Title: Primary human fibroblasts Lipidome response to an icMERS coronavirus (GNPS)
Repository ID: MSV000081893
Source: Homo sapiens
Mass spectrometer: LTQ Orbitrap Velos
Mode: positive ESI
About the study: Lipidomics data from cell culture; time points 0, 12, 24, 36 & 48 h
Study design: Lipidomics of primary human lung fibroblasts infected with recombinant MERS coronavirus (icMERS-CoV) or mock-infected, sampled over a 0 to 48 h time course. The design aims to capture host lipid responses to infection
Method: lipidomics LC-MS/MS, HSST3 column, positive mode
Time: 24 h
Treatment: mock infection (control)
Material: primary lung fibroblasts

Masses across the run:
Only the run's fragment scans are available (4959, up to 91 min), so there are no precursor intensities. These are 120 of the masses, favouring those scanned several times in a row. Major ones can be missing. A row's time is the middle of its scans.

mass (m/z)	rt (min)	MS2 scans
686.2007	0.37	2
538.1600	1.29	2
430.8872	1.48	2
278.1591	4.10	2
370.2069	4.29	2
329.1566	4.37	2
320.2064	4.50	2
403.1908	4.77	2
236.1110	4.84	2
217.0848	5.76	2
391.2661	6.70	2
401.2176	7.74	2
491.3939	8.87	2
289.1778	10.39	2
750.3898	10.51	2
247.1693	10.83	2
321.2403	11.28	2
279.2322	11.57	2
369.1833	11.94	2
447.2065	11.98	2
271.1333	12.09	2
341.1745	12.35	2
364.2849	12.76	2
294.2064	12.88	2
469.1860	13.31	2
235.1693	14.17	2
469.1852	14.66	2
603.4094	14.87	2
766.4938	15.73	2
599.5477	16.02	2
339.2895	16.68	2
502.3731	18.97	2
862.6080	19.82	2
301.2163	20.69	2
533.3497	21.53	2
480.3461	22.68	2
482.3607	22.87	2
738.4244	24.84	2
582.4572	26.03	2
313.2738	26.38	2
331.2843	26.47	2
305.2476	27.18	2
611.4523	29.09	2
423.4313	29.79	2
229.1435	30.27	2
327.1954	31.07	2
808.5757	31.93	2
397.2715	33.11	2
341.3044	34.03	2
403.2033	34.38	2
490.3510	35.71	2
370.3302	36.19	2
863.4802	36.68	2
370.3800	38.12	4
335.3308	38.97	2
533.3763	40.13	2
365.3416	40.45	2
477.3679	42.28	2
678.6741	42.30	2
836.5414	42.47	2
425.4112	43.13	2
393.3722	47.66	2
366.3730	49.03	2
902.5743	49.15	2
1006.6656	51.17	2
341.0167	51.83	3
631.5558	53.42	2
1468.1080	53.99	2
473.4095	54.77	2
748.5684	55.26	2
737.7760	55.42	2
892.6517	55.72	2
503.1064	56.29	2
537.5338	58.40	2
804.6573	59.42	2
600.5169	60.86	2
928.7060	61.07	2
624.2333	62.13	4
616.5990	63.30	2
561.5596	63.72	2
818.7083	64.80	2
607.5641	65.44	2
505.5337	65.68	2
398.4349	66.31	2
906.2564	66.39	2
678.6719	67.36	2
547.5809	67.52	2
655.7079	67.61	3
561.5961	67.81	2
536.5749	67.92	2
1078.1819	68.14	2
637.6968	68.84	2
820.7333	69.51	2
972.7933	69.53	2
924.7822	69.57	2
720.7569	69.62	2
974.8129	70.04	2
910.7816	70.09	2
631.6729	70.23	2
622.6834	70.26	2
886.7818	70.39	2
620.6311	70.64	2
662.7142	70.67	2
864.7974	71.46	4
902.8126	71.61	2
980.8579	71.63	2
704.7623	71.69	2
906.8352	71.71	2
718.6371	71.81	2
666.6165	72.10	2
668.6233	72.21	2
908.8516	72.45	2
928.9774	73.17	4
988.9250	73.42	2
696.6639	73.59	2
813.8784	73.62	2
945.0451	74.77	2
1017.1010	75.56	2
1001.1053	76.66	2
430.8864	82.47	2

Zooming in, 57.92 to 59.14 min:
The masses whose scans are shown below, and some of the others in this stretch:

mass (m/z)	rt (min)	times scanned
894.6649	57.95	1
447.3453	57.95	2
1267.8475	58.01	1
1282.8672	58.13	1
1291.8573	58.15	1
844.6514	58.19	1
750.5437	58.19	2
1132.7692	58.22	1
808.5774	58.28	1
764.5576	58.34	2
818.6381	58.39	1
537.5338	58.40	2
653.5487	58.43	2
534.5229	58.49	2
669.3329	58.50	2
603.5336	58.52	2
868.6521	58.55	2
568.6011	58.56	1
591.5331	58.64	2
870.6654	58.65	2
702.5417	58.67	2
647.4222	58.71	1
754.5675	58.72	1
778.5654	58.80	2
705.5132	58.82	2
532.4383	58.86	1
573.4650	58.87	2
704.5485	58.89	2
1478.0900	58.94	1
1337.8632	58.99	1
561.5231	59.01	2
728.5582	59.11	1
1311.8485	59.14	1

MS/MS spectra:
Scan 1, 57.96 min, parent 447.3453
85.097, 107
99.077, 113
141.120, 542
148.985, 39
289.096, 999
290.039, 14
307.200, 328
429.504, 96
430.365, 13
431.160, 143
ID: Tentative composition C28H47O4+. This scan alone may not settle the call. Much of the strong signal is not assigned to this ion.

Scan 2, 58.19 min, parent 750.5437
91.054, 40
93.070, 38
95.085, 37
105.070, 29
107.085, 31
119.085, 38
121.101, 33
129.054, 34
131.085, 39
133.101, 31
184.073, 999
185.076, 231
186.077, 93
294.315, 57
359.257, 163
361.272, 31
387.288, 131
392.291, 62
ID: Tentative composition C43H77NO7P+. (p = 0.82). Likely class: Glycerophospholipids.
Peaks:
  387.288: C25H39O3+
  359.257: C23H35O3+
  294.315: C20H40N+
  184.073: C5H15NO4P+

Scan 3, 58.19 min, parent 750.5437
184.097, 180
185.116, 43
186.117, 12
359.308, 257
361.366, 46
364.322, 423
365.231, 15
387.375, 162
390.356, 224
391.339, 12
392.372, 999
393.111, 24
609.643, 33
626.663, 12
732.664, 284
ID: Tentative composition C43H77NO7P+. This scan alone may not settle the call. Much of the strong signal is not assigned to this ion.

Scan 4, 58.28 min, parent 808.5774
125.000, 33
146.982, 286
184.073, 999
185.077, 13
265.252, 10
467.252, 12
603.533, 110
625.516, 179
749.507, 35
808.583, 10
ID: Formula only (level 4): C44H84NO8P, [M+Na]+.
Peaks:
  808.583: C44H84NNaO8P+ precursor
  146.982: C2H5NaO4P+

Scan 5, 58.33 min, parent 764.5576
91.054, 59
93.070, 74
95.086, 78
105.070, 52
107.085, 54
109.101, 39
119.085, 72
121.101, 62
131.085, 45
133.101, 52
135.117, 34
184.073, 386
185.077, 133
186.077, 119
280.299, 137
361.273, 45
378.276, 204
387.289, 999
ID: Composition C44H79NO7P+; not identified further. (p = 1.00).
Peaks:
  387.289: C25H39O3+
  361.273: C23H37O3+
  280.299: C19H38N+
  184.073: C5H15NO4P+
  133.101: C10H13+
  131.085: C10H11+
  121.101: C9H13+
  119.085: C9H11+
  107.085: C8H11+
  105.070: C8H9+
  95.086: C7H11+
  93.070: C7H9+
  91.054: C7H7+

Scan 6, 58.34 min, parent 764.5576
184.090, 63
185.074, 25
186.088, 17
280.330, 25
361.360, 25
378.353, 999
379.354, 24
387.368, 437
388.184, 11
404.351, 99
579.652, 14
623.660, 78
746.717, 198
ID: Composition C44H79NO7P+; not identified further. This scan alone may not settle the call. (p = 0.98).
Peaks:
  404.351: C26H46NO2+

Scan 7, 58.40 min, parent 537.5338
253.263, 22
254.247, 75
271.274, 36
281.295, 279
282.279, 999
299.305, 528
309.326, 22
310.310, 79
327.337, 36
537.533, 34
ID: Likely formula C34H68N2O2 ([M+H]+, ion C34H69N2O2+). (p = 0.99).
Peaks:
  537.533: C34H69N2O2+ precursor
  310.310: C20H40NO+
  299.305: C18H39N2O+
  282.279: C18H36NO+
  281.295: C18H37N2+
  254.247: C16H32NO+

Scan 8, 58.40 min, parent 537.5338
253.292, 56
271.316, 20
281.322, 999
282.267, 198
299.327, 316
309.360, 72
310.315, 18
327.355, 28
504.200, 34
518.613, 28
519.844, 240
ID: [M+H]+ of C34H68N2O2; a weak lead is N-[2-(hexadecanoylamino)ethyl]hexadecanamide, CCCCCCCCCCCCCCCC(=O)NCCNC(=O)CCCCCCCCCCCCCCC or something close to it. (p = 0.52). Likely class: Fatty Acyls. This scan alone may not settle the call.
Peaks:
  281.322: C20H41+

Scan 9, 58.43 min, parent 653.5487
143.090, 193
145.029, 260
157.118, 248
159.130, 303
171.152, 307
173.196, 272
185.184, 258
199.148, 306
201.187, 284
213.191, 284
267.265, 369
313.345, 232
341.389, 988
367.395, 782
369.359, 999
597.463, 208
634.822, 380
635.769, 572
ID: Composition C43H73O4+; not identified further. This scan alone may not settle the call.

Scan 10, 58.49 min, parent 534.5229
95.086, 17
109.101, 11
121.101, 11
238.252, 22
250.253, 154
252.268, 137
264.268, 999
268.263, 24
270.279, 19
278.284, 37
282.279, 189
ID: Level 3: Cer 18:1;O2/17:0 | C35H69NO3 | [M+H-H2O]+. Double-bond positions are not determined.
Peaks:
  282.279: C18H36NO+
  264.268: C18H34N+
  252.268: C17H34N+
  250.253: C17H32N+

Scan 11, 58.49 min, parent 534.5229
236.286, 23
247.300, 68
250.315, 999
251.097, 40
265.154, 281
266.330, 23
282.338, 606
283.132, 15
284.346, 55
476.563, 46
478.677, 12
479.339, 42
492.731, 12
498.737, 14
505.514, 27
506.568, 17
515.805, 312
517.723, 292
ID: Composition C35H68NO2+; not identified further. This scan alone may not settle the call. Much of the strong signal is not assigned to this ion.

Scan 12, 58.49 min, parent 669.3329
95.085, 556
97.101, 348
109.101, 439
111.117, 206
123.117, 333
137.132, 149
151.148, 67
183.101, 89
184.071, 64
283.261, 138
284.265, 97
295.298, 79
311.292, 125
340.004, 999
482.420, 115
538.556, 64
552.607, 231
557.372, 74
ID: Fragments with one fitting formula: 151.148 C11H19+, 111.117 C8H15+, 97.101 C7H13+. Ranked ion formulas (unconfirmed): C32H55NaO11P+, score 0.08.

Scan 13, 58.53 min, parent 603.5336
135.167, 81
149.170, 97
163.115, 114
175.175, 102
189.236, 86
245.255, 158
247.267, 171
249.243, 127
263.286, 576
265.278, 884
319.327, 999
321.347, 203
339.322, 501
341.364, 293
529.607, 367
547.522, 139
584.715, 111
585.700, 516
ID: Tentative composition C39H71O4+.

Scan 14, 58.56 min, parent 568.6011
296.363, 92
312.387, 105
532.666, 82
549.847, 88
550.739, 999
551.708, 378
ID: Composition C37H78NO2+; not identified further. This scan alone may not settle the call.

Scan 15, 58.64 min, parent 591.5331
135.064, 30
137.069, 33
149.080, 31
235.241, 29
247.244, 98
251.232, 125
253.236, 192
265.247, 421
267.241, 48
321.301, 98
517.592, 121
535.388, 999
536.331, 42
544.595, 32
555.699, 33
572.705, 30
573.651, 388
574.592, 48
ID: Tentative composition C38H71O4+.

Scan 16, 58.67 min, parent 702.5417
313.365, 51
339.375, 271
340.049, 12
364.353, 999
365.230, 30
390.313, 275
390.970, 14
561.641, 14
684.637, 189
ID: Composition C39H77NO7P+; not identified further. This scan alone may not settle the call. Much of the strong signal is not assigned to this ion.

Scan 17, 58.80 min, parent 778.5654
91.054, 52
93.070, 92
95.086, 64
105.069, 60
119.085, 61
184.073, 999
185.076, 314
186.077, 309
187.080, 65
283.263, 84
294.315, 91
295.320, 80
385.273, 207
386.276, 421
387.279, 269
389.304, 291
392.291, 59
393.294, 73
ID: Tentative composition C45H81NO7P+. This scan alone may not settle the call. (p = 0.64).
Peaks:
  389.304: C25H41O3+
  294.315: C20H40N+
  283.263: C18H35O2+
  184.073: C5H15NO4P+
  119.085: C9H11+
  105.069: C8H9+
  95.086: C7H11+
  93.070: C7H9+
  91.054: C7H7+

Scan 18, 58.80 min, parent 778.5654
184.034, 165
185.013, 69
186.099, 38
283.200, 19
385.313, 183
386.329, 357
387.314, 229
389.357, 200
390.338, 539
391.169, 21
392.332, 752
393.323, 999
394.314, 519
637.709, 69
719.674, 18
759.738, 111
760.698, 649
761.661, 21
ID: Tentative composition C45H81NO7P+. This scan alone may not settle the call.

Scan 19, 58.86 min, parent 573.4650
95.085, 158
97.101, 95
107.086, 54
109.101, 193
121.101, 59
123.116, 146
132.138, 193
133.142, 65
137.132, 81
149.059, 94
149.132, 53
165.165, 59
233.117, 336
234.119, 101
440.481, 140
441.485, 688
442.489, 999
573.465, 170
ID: Fragments with one fitting formula: 165.165 C12H21+, 149.132 C11H17+, 137.132 C10H17+, 132.138 C7H18NO+, 109.101 C8H13+, 97.101 C7H13+.

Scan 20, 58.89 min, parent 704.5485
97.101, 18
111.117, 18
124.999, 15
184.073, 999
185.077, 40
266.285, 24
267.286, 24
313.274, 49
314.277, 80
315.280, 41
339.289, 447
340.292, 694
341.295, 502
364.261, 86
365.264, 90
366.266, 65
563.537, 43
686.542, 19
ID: Tentatively the lipid PE O-34:2 (C39H76NO7P, [M+H]+). The selected precursor is its M+2 isotope peak. (p = 0.55)

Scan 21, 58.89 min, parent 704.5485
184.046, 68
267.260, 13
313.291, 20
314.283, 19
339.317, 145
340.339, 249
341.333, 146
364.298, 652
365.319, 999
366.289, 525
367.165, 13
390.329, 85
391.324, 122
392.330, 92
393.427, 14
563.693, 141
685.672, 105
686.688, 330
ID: Tentatively the lipid PE O-34:2 (C39H76NO7P, [M+H]+). The selected precursor is its M+2 isotope peak. (p = 0.64)

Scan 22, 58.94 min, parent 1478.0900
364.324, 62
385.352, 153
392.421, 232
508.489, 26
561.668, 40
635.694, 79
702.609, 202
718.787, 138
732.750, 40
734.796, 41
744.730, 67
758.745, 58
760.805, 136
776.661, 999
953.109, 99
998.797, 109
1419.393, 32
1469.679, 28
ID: Tentative composition C82H156N2NaO14P2+. Another ion of the same compound would help confirm this. Much of the strong signal is not assigned to this ion.

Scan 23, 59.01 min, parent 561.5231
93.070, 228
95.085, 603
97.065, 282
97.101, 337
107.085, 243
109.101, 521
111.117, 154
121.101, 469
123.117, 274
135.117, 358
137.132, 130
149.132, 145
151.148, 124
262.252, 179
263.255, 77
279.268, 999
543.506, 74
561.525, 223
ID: Likely formula C37H68O3 ([M+H]+, ion C37H69O3+). (p = 0.81).
Peaks:
  561.525: C37H69O3+ precursor
  279.268: C19H35O+
  151.148: C11H19+
  149.132: C11H17+
  137.132: C10H17+
  135.117: C10H15+
  123.117: C9H15+
  121.101: C9H13+
  111.117: C8H15+
  109.101: C8H13+
  107.085: C8H11+
  97.101: C7H13+
  97.065: C6H9O+
  95.085: C7H11+
  93.070: C7H9+

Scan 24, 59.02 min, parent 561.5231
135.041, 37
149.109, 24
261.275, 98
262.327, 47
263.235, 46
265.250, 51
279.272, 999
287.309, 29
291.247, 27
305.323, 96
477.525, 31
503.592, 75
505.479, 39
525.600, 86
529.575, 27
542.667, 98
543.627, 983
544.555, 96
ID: Tentative composition C37H69O3+. This scan alone may not settle the call. Much of the strong signal is not assigned to this ion.

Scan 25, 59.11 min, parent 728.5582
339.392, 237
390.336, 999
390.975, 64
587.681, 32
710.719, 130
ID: Likely formula C41H78NO7P ([M+H]+, ion C41H79NO7P+). This scan alone may not settle the call. (p = 0.92).
Peaks:
  390.336: C25H44NO2+

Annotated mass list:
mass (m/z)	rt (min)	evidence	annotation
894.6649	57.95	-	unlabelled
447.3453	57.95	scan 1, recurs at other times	tentatively C28H47O4+ (the spectrum may be mixed) (perhaps background, or a peak's tail)
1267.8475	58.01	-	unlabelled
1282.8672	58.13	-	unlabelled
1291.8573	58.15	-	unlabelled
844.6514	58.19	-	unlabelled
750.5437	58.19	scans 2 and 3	tentatively C43H77NO7P+
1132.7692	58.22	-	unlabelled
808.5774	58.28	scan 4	probably C44H84NO8P [M+Na]+
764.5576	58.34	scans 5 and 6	C44H79NO7P+
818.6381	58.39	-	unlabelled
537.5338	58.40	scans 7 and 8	tentatively N-[2-(hexadecanoylamino)ethyl]hexadecanamide or an isomer, C34H68N2O2 [M+H]+, usually a lab contaminant
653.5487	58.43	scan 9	probably C43H73O4+
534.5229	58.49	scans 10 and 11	Cer 18:1;O2/17:0, C35H69NO3 [M+H-H2O]+
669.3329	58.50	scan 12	unlabelled
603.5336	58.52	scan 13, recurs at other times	tentatively C39H71O4+ (perhaps background, or a peak's tail)
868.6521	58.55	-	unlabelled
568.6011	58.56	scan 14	probably C37H78NO2+
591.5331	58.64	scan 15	tentatively C38H71O4+
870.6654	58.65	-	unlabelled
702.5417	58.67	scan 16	probably C39H77NO7P+ (the spectrum may be mixed)
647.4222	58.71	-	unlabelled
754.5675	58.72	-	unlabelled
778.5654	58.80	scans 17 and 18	tentatively C45H81NO7P+
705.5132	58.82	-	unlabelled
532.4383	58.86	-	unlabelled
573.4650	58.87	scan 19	unlabelled
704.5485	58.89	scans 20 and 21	perhaps an isotope peak of C39H77NO7P+
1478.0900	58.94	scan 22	tentatively C82H156N2NaO14P2+ (the spectrum may be mixed)
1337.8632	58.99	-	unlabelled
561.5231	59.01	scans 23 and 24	probably C37H68O3 [M+H]+
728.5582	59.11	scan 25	probably C41H78NO7P [M+H]+
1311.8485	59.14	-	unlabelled